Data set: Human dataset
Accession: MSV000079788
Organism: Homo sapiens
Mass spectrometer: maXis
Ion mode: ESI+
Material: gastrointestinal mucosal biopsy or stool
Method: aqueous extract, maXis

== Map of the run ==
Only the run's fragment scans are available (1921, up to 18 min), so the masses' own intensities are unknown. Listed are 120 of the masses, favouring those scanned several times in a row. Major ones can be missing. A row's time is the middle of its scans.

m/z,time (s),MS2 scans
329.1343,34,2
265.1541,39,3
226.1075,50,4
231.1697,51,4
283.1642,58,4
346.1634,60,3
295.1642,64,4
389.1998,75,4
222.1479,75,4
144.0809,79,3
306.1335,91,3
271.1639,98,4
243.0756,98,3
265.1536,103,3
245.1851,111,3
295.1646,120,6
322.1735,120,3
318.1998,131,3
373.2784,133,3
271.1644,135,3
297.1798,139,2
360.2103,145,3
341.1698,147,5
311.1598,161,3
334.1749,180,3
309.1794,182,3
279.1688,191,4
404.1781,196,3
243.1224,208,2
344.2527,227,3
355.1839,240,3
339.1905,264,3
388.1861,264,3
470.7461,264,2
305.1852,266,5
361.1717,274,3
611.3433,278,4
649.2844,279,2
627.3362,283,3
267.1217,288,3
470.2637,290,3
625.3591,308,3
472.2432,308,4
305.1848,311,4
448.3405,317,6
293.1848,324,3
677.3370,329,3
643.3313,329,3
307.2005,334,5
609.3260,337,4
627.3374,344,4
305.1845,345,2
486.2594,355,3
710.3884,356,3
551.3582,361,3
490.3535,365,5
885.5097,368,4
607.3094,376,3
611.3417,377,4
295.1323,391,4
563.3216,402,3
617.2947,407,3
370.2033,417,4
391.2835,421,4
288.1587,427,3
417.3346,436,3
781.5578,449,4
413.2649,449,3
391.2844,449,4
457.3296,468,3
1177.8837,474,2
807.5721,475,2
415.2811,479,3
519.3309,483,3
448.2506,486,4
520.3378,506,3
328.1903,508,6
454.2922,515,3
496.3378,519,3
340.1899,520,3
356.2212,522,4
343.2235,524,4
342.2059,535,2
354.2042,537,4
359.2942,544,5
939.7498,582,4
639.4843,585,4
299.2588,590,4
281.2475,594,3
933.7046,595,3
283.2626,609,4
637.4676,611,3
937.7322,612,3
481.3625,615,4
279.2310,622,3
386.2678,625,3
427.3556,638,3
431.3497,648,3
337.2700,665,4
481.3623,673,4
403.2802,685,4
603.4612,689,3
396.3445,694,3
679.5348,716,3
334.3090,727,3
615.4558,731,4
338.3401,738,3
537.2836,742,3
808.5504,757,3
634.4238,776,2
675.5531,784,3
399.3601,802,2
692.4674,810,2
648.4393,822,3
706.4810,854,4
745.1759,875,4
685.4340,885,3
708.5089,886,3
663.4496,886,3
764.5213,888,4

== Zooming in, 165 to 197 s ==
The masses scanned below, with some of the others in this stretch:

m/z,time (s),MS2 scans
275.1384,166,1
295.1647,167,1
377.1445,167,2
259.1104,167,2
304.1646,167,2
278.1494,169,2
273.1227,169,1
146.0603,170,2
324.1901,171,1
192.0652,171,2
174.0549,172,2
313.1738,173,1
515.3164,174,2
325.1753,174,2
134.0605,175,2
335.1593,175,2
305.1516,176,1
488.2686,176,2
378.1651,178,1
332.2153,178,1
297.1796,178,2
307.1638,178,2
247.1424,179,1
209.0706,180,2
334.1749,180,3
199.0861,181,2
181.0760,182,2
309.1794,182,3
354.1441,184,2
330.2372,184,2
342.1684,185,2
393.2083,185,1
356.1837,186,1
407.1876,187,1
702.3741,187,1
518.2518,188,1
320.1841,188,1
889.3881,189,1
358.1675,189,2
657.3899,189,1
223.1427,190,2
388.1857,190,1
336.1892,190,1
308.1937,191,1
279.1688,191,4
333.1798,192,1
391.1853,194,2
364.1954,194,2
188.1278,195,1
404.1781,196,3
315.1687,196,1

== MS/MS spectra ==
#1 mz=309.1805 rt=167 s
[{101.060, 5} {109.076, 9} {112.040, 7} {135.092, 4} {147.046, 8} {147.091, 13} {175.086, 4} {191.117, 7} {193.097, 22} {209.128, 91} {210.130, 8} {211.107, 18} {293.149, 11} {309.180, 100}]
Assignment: Ion formula probably C16H25N2O4+. The call may need more than this one scan. Confidence 0.57.
Peak assignments: 101.060 = C5H9O2+; 109.076 = C6H9N2+; 112.040 = C5H6NO2+ loss of C11H19NO2; 135.092 = C8H11N2+ loss of C8H14O4; 147.091 = C9H11N2+ loss of C7H14O4; 175.086 = C10H11N2O+ loss of C6H14O3; 191.117 = C11H15N2O+ loss of C5H10O3; 193.097 = C10H13N2O2+ loss of C6H12O2; 209.128 = C11H17N2O2+ loss of C5H8O2; 211.107 = C10H15N2O3+ loss of C6H10O; 293.149 = C15H21N2O4+ loss of CH4; 309.180 = C16H25N2O4+ precursor
Candidates for C16H24N2O4 [M+H]+, with the chance of each: CC(=O)NC(C(=O)NC(CO)Cc1ccc(O)cc1)C(C)C (in silico) (10%); other (90%)

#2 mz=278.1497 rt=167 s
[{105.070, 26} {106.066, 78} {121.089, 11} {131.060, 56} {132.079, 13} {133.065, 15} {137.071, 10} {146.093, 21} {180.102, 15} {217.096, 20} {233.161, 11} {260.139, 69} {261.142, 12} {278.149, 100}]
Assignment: Ion formula probably C14H20N3O3+. Confidence 0.77.
Peak assignments: 105.070 = C8H9+ loss of C6H11N3O3; 121.089 = C8H11N+•; 131.060 = C8H7N2+ loss of C6H13NO3; 137.071 = C7H9N2O+ loss of C7H11NO2; 146.093 = C5H12N3O2+ loss of C9H8O; 180.102 = C10H14NO2+ loss of C4H6N2O; 217.096 = C12H13N2O2+ loss of C2H7NO; 260.139 = C14H18N3O2+ loss of H2O; 278.149 = C14H20N3O3+ precursor

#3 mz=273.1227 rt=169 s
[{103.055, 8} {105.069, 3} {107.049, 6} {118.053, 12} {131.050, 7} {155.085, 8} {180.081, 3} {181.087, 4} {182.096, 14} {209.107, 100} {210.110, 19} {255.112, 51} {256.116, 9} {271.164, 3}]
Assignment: Ion C15H17N2O3+, likely [M+H]+ of C15H16N2O3; structure open. Confidence 0.99. Likely class: Carboxylic acids and derivatives.
Peak assignments: 103.055 = C8H7+ loss of C7H10N2O3; 107.049 = C7H7O+ loss of C8H10N2O2; 118.053 = C7H6N2+•; 155.085 = C12H11+ loss of C3H6N2O3; 182.096 = C13H12N+ loss of C2H5NO3; 209.107 = C14H13N2+ loss of CH2O2 + H2O; 255.112 = C15H15N2O2+ loss of H2O

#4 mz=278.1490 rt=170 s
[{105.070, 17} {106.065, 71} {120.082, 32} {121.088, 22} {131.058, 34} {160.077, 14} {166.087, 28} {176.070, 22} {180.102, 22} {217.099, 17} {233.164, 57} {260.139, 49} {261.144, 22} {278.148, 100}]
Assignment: Losses from the precursor: H2O to 260.139. Low-mass fragments fit 120.082 C8H10N+, 106.065 C7H8N+, 105.070 C8H9+. Commonly read as 120.082 (phenylalanine immonium), though other structures fit. No confident formula. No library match.

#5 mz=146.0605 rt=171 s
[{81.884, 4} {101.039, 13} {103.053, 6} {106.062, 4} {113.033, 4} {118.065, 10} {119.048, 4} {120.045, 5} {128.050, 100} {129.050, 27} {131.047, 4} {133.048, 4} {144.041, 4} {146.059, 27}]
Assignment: Ion formula probably C9H8NO+. This scan alone may not settle the call. Confidence 0.86.
Peak assignments: 101.039 = C8H5+ loss of CH3NO; 103.053 = C8H7+ loss of HNCO; 118.065 = C8H8N+ loss of CO; 120.045 = C7H6NO+ loss of C2H2; 128.050 = C9H6N+ loss of H2O; 146.059 = C9H8NO+ precursor

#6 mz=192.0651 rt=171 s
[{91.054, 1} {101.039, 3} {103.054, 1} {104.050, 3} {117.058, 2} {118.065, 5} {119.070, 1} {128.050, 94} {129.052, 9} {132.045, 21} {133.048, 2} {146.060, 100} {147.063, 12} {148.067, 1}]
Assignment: [M+H]+ of (2-oxo-2,3-dihydro-1H-indol-3-yl)acetic acid (C10H9NO3); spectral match. O=C(O)CC1C(O)=Nc2ccccc21 Isomers are not excluded.
Peak assignments: 91.054 = C7H7+ benzyl/tropylium; 101.039 = C8H5+ loss of C2H5NO3; 104.050 = C7H6N+ loss of C3H4O3; 118.065 = C8H8N+ loss of C2H2O3; 128.050 = C9H6N+ loss of CH2O2 + H2O; 132.045 = C8H6NO+ (piece *C1C(O)=Nc2ccccc21); 146.060 = C9H8NO+ loss of CH2O2

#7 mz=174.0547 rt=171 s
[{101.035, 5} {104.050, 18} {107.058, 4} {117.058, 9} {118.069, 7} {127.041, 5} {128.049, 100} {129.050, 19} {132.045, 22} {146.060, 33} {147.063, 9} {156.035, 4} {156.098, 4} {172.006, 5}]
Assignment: Appears at about the same time as scan 6, and together they fit one molecule, C10H9NO3, as [M+H]+ there and [M+H-H2O]+ here. [M+H-H2O]+ of C10H9NO3; best candidate, uncertain: (2-oxo-2,3-dihydro-1H-indol-3-yl)acetic acid, O=C(O)CC1C(O)=Nc2ccccc21. This ion alone may not settle the call. Confidence 0.52.
Peak assignments: 104.050 = C7H6N+ loss of C3H2O2; 128.049 = C9H6N+ loss of CH2O2; 132.045 = C8H6NO+ loss of C2H2O; 146.060 = C9H8NO+ loss of CO

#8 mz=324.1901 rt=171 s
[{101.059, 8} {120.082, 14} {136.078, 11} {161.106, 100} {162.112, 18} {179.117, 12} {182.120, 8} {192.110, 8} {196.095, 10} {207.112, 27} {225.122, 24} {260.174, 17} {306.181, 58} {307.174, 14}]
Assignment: Ion formula probably C16H26N3O4+. Confidence 0.68.
Peak assignments: 101.059 = C5H9O2+; 120.082 = C8H10N+; 161.106 = C10H13N2+ loss of C6H13NO4; 179.117 = C10H15N2O+ loss of C6H11NO3; 207.112 = C11H15N2O2+ loss of C5H11NO2; 260.174 = C15H22N3O+ loss of CH2O2 + H2O; 306.181 = C16H24N3O3+ loss of H2O

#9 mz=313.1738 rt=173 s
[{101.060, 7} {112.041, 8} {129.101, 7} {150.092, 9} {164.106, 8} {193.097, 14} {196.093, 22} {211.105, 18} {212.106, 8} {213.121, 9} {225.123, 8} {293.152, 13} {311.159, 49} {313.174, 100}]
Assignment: Ion formula probably C15H25N2O5+. This ion alone may not settle the call.

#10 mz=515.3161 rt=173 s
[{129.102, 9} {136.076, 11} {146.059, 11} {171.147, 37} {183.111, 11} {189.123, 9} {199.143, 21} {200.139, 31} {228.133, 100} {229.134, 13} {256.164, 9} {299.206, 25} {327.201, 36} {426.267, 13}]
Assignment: Ion C23H43N6O7+, likely [M+H]+ of C23H42N6O7; structure open. Confidence 0.87.
Peak assignments: 129.102 = C6H13N2O+; 136.076 = C8H10NO+; 146.059 = C7H6N4+•; 183.111 = C7H13N5O+•; 189.123 = C8H17N2O3+; 200.139 = C9H18N3O2+; 228.133 = C10H18N3O3+; 327.201 = C15H27N4O4+ loss of C8H16N2O3
Candidates for C23H42N6O7 [M+H]+, with the chance of each: CC(NC(=O)C(NC(=O)CNC(=O)C(C)NC(=O)C(NC(=O)C(N)C(C)C)C(C)C)C(C)C)C(=O)O (in silico) (17%); other (83%)

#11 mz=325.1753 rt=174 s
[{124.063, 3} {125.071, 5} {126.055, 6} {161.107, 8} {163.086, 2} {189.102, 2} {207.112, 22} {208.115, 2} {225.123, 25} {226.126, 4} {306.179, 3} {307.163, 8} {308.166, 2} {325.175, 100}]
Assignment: Ion C16H25N2O5+, likely [M+H]+ of C16H24N2O5; structure open. This scan alone may not settle the call. Confidence 0.71.
Peak assignments: 124.063 = C6H8N2O+•; 125.071 = C6H9N2O+; 126.055 = C6H8NO2+ loss of C10H17NO3; 161.107 = C10H13N2+ loss of C6H12O5; 163.086 = C9H11N2O+ loss of C7H14O4; 189.102 = C11H13N2O+ loss of C5H12O4; 207.112 = C11H15N2O2+ loss of C5H10O3; 225.123 = C11H17N2O3+ loss of C5H8O2; 325.175 = C16H25N2O5+ precursor

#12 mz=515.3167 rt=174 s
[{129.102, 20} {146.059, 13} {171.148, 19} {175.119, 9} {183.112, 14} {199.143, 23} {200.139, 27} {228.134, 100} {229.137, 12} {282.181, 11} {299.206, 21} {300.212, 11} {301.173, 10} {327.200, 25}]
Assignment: Ion formula probably C23H43N6O7+. Confidence 0.57.
Peak assignments: 129.102 = C6H13N2O+; 146.059 = C7H6N4+•; 171.148 = C9H19N2O+; 175.119 = C6H15N4O2+; 183.112 = C9H15N2O2+; 200.139 = C9H18N3O2+; 228.134 = C10H18N3O3+; 282.181 = C14H24N3O3+; 299.206 = C14H27N4O3+; 301.173 = C9H25N4O7+

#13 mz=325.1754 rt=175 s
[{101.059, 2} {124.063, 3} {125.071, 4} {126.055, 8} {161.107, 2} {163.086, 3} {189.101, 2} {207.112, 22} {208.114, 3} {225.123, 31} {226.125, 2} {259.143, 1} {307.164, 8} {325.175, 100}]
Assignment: Ion C16H25N2O5+, likely [M+H]+ of C16H24N2O5; structure open. This scan alone may not settle the call. Confidence 0.74.
Peak assignments: 101.059 = C5H9O2+; 125.071 = C6H9N2O+; 126.055 = C6H8NO2+ loss of C10H17NO3; 161.107 = C10H13N2+ loss of C6H12O5; 163.086 = C9H11N2O+ loss of C7H14O4; 207.112 = C11H15N2O2+ loss of C5H10O3; 225.123 = C11H17N2O3+ loss of C5H8O2; 259.143 = C15H19N2O2+; 307.164 = C16H23N2O4+ loss of H2O; 325.175 = C16H25N2O5+ precursor

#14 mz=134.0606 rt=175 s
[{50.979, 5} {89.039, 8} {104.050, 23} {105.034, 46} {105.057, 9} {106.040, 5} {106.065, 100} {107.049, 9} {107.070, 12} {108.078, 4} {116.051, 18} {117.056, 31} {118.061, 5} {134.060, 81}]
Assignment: Losses from the precursor: H2O to 116.051, CO to 106.065, CH2O to 104.050. Low-mass fragments fit 106.065 C7H8N+, 104.050 C7H6N+, 89.039 C7H5+. No confident formula. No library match.

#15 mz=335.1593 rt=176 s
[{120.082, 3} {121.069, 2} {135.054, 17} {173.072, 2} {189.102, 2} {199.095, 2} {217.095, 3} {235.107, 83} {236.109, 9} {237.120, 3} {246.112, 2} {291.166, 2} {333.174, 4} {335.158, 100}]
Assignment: Ion C17H23N2O5+, likely [M+H]+ of C17H22N2O5; structure open. This scan alone may not settle the call. Confidence 0.77.
Peak assignments: 135.054 = C7H7N2O+; 235.107 = C12H15N2O3+ loss of C5H8O2; 335.158 = C17H23N2O5+ precursor

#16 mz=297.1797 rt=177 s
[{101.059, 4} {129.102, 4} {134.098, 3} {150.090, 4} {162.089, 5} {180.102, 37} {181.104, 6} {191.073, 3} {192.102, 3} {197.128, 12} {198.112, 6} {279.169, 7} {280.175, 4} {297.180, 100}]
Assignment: Ion C15H25N2O4+, likely [M+H]+ of C15H24N2O4; structure open. Confidence 0.83.
Peak assignments: 101.059 = C5H9O2+ loss of C10H16N2O2; 129.102 = C6H13N2O+ loss of C9H12O3; 180.102 = C10H14NO2+ loss of C5H11NO2; 192.102 = C11H14NO2+ loss of C4H11NO2; 197.128 = C10H17N2O2+ loss of C5H8O2; 198.112 = C10H16NO3+ loss of C5H9NO; 279.169 = C15H23N2O3+ loss of H2O; 297.180 = C15H25N2O4+ precursor

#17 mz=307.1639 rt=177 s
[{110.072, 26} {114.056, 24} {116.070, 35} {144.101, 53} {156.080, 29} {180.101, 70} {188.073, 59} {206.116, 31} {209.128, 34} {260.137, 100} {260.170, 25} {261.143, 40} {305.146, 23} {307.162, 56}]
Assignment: Low-mass fragments fit 156.080 C11H10N+, 116.070 C5H10NO2+, 114.056 C5H8NO2+. No confident formula. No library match.

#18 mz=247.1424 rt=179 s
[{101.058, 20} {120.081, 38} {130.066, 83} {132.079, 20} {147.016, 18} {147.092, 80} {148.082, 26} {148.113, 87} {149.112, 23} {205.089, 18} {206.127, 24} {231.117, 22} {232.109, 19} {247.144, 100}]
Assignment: Low-mass fragments fit 120.081 C8H10N+. Commonly read as 120.081 (phenylalanine immonium), though other structures fit. No confident formula. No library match.

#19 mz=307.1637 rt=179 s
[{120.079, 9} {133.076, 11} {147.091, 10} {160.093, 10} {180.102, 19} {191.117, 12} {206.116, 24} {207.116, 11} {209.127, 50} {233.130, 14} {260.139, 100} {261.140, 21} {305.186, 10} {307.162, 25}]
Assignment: Low-mass fragments fit 147.091 C9H11N2+, 133.076 C8H9N2+. No confident formula. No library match.

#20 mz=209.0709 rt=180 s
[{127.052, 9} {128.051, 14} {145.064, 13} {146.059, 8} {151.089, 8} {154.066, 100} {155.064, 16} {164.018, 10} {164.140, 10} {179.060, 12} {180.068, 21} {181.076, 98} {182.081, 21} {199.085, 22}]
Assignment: Ion C13H9N2O+, likely [M+H]+ of C13H8N2O; structure open. Confidence 0.88.
Peak assignments: 154.066 = C11H8N+ loss of C2HNO; 179.060 = C12H7N2+ loss of CH2O; 180.068 = C12H8N2+•; 181.076 = C12H9N2+ loss of CO

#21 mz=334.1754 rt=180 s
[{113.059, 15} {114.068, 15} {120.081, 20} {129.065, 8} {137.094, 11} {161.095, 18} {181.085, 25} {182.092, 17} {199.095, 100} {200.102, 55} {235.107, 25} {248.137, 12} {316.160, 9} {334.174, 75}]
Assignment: Ion formula probably C17H24N3O4+. Confidence 0.56.
Peak assignments: 120.081 = C8H10N+; 129.065 = C5H9N2O2+; 137.094 = C7H11N3+•; 161.095 = C9H11N3+•; 181.085 = C8H11N3O2+•; 182.092 = C8H12N3O2+ loss of C9H12O2; 199.095 = C8H13N3O3+•; 200.102 = C8H14N3O3+ loss of C9H10O; 235.107 = C12H15N2O3+ loss of C5H9NO; 334.174 = C17H24N3O4+ precursor

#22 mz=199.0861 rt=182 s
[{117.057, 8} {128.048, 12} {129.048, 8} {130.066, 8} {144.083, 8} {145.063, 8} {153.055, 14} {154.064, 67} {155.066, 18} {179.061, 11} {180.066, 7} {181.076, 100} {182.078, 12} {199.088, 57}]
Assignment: Ion C12H11N2O+, likely [M+H]+ of C12H10N2O; structure open. This scan alone may not settle the call. Confidence 0.88.
Peak assignments: 154.064 = C11H8N+ loss of CH3NO; 181.076 = C12H9N2+ loss of H2O; 199.088 = C12H11N2O+ precursor

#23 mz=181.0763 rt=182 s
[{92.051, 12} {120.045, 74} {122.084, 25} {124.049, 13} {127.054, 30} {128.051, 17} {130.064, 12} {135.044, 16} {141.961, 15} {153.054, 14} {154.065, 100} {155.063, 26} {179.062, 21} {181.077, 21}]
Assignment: Comes out with scan 22, and the two masses fit one molecule, C12H10N2O, as [M+H]+ there and [M+H-H2O]+ here. From this scan alone: [M+H]+ of C12H8N2; a weak lead is 1,10-Phenanthroline, c1cnc2c(c1)ccc1cccnc12 or something close to it.

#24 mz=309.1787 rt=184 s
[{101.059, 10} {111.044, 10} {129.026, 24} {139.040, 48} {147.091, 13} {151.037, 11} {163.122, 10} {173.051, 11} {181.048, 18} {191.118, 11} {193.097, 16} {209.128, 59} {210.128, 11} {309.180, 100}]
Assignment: Ion C16H25N2O4+, likely [M+H]+ of C16H24N2O4; structure open. This scan alone may not settle the call. Confidence 0.73.
Peak assignments: 101.059 = C5H9O2+; 111.044 = C6H7O2+ loss of C10H18N2O2; 139.040 = C7H7O3+ loss of C9H18N2O; 147.091 = C9H11N2+ loss of C7H14O4; 163.122 = C10H15N2+ loss of C6H10O4; 181.048 = C9H9O4+ loss of C7H16N2; 191.118 = C11H15N2O+ loss of C5H10O3; 193.097 = C10H13N2O2+ loss of C6H12O2; 209.128 = C11H17N2O2+ loss of C5H8O2; 210.128 = C15H16N+; 309.180 = C16H25N2O4+ precursor

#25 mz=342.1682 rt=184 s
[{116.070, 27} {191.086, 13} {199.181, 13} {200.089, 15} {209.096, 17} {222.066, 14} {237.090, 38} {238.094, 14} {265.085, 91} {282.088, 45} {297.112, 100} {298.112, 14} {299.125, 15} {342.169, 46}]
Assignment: Composition C20H24NO4+; not identified further. Confidence 1.00. Likely class: Aporphines.
Peak assignments: 116.070 = C5H10NO2+; 191.086 = C15H11+ loss of C5H13NO4; 209.096 = C15H13O+ loss of C5H11NO3; 222.066 = C15H10O2+•; 237.090 = C16H13O2+ loss of C4H11NO2; 265.085 = C17H13O3+; 282.088 = C17H14O4+•; 297.112 = C18H17O4+ loss of C2H7N; 342.169 = C20H24NO4+ precursor

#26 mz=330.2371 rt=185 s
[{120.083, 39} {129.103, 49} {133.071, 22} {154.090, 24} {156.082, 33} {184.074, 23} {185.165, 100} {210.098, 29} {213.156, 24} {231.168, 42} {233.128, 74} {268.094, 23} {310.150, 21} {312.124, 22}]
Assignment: Ion formula probably C16H32N3O4+. This scan alone may not settle the call. Some main peaks are unassigned, so the spectrum may be mixed.

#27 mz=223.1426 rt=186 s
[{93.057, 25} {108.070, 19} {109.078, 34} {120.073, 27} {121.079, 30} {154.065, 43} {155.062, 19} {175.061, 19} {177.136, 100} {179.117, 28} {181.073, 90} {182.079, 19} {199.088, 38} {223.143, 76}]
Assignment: Composition C12H19N2O2+; not identified further. This scan alone may not settle the call. Some main peaks are unassigned, so the spectrum may be mixed.

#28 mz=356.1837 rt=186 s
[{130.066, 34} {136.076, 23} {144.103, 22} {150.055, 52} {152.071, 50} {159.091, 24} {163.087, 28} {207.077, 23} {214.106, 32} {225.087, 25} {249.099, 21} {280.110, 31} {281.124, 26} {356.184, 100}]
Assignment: Ion formula probably C21H26NO4+. Confidence 0.81.
Peak assignments: 130.066 = C9H8N+; 136.076 = C8H10NO+; 144.103 = C7H14NO2+; 150.055 = C8H8NO2+; 152.071 = C8H10NO2+; 214.106 = C10H16NO4+ loss of C11H10; 249.099 = C13H15NO4+•; 280.110 = C18H16O3+•; 356.184 = C21H26NO4+ precursor

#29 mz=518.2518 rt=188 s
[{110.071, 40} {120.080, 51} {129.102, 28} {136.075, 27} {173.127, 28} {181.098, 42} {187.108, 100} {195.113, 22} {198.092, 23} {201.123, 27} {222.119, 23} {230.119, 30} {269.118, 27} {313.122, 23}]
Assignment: Low-mass fragments fit 129.102 C6H13N2O+, 120.080 C8H10N+, 110.071 C5H8N3+. Commonly read as 120.080 (phenylalanine immonium), 110.071 (histidine immonium), though other structures fit. No confident formula. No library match.

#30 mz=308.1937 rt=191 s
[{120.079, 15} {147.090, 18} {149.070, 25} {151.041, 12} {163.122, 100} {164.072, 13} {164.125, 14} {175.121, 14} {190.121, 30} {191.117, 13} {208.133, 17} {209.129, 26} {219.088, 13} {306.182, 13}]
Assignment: No confident formula. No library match.

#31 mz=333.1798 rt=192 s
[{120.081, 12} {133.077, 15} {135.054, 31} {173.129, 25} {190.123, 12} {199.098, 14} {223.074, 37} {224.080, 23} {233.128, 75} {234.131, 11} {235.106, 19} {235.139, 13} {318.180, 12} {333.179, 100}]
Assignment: Ion C18H25N2O4+, likely [M+H]+ of C18H24N2O4; structure open.

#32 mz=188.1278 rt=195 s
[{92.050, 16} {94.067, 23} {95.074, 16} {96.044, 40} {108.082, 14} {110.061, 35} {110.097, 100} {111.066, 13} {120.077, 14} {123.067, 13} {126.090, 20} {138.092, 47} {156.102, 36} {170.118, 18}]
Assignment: Ion C9H18NO3+, likely [M+H]+ of C9H17NO3; structure open. Confidence 0.93.
Peak assignments: 92.050 = C6H6N+; 96.044 = C5H6NO+; 110.061 = C6H8NO+; 110.097 = C7H12N+ loss of C2H6O3; 123.067 = C7H9NO+•; 138.092 = C8H12NO+; 156.102 = C8H14NO2+ loss of CH4O; 170.118 = C9H16NO2+ loss of H2O

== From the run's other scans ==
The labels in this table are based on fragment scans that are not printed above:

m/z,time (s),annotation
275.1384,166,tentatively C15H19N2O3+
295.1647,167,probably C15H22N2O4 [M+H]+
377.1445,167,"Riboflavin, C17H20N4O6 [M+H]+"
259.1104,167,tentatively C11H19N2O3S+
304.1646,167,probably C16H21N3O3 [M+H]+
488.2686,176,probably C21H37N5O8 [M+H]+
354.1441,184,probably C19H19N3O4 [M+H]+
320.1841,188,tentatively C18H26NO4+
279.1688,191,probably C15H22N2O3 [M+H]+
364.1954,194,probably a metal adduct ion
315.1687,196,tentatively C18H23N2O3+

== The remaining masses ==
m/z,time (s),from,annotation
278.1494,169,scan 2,tentatively C14H20N3O3+
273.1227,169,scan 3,probably C15H16N2O3 [M+H]+
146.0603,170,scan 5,tentatively C9H8NO+
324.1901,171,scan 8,tentatively C16H26N3O4+
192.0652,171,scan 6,"putatively (2-oxo-2,3-dihydro-1H-indol-3-yl)acetic acid, C10H9NO3 [M+H]+"
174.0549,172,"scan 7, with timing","probably [M+H-H2O]+ of the molecule that gives 192.0652 (putatively (2-oxo-2,3-dihydro-1H-indol-3-yl)acetic acid)"
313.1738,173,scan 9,tentatively C15H25N2O5+
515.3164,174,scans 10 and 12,probably C23H42N6O7 [M+H]+
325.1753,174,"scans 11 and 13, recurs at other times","probably C16H24N2O5 [M+H]+ (perhaps background, or a peak's tail)"
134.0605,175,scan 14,unknown
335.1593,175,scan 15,probably C17H22N2O5 [M+H]+
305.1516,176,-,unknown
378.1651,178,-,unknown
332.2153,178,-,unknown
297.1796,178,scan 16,probably C15H24N2O4 [M+H]+
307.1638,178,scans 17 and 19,unknown
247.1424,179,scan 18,unknown
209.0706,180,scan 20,probably C13H8N2O [M+H]+
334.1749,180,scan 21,tentatively C17H24N3O4+
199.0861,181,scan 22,probably C12H10N2O [M+H]+
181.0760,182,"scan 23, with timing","tentatively 1,10-Phenanthroline or an isomer, C12H8N2 [M+H]+, usually a lab contaminant, though it may just be [M+H-H2O]+ of the molecule that gives 199.0861 (C12H10N2O)"
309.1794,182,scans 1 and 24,probably C16H24N2O4 [M+H]+
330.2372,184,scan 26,tentatively C16H32N3O4+ (the spectrum may be mixed)
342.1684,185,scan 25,C20H24NO4+
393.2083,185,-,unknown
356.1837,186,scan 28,tentatively C21H26NO4+
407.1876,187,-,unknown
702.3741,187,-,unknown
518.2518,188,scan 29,unknown
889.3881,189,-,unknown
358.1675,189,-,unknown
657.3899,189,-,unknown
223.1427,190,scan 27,probably C12H19N2O2+ (the spectrum may be mixed)
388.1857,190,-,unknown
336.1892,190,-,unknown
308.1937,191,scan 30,unknown
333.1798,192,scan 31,probably C18H24N2O4 [M+H]+
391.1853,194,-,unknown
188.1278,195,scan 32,probably C9H17NO3 [M+H]+
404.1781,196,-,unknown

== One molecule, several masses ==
- At 171 s, 2 masses probably come from one molecule, putatively (2-oxo-2,3-dihydro-1H-indol-3-yl)acetic acid (C10H9NO3): 192.0652 [M+H]+ and 174.0549 [M+H-H2O]+.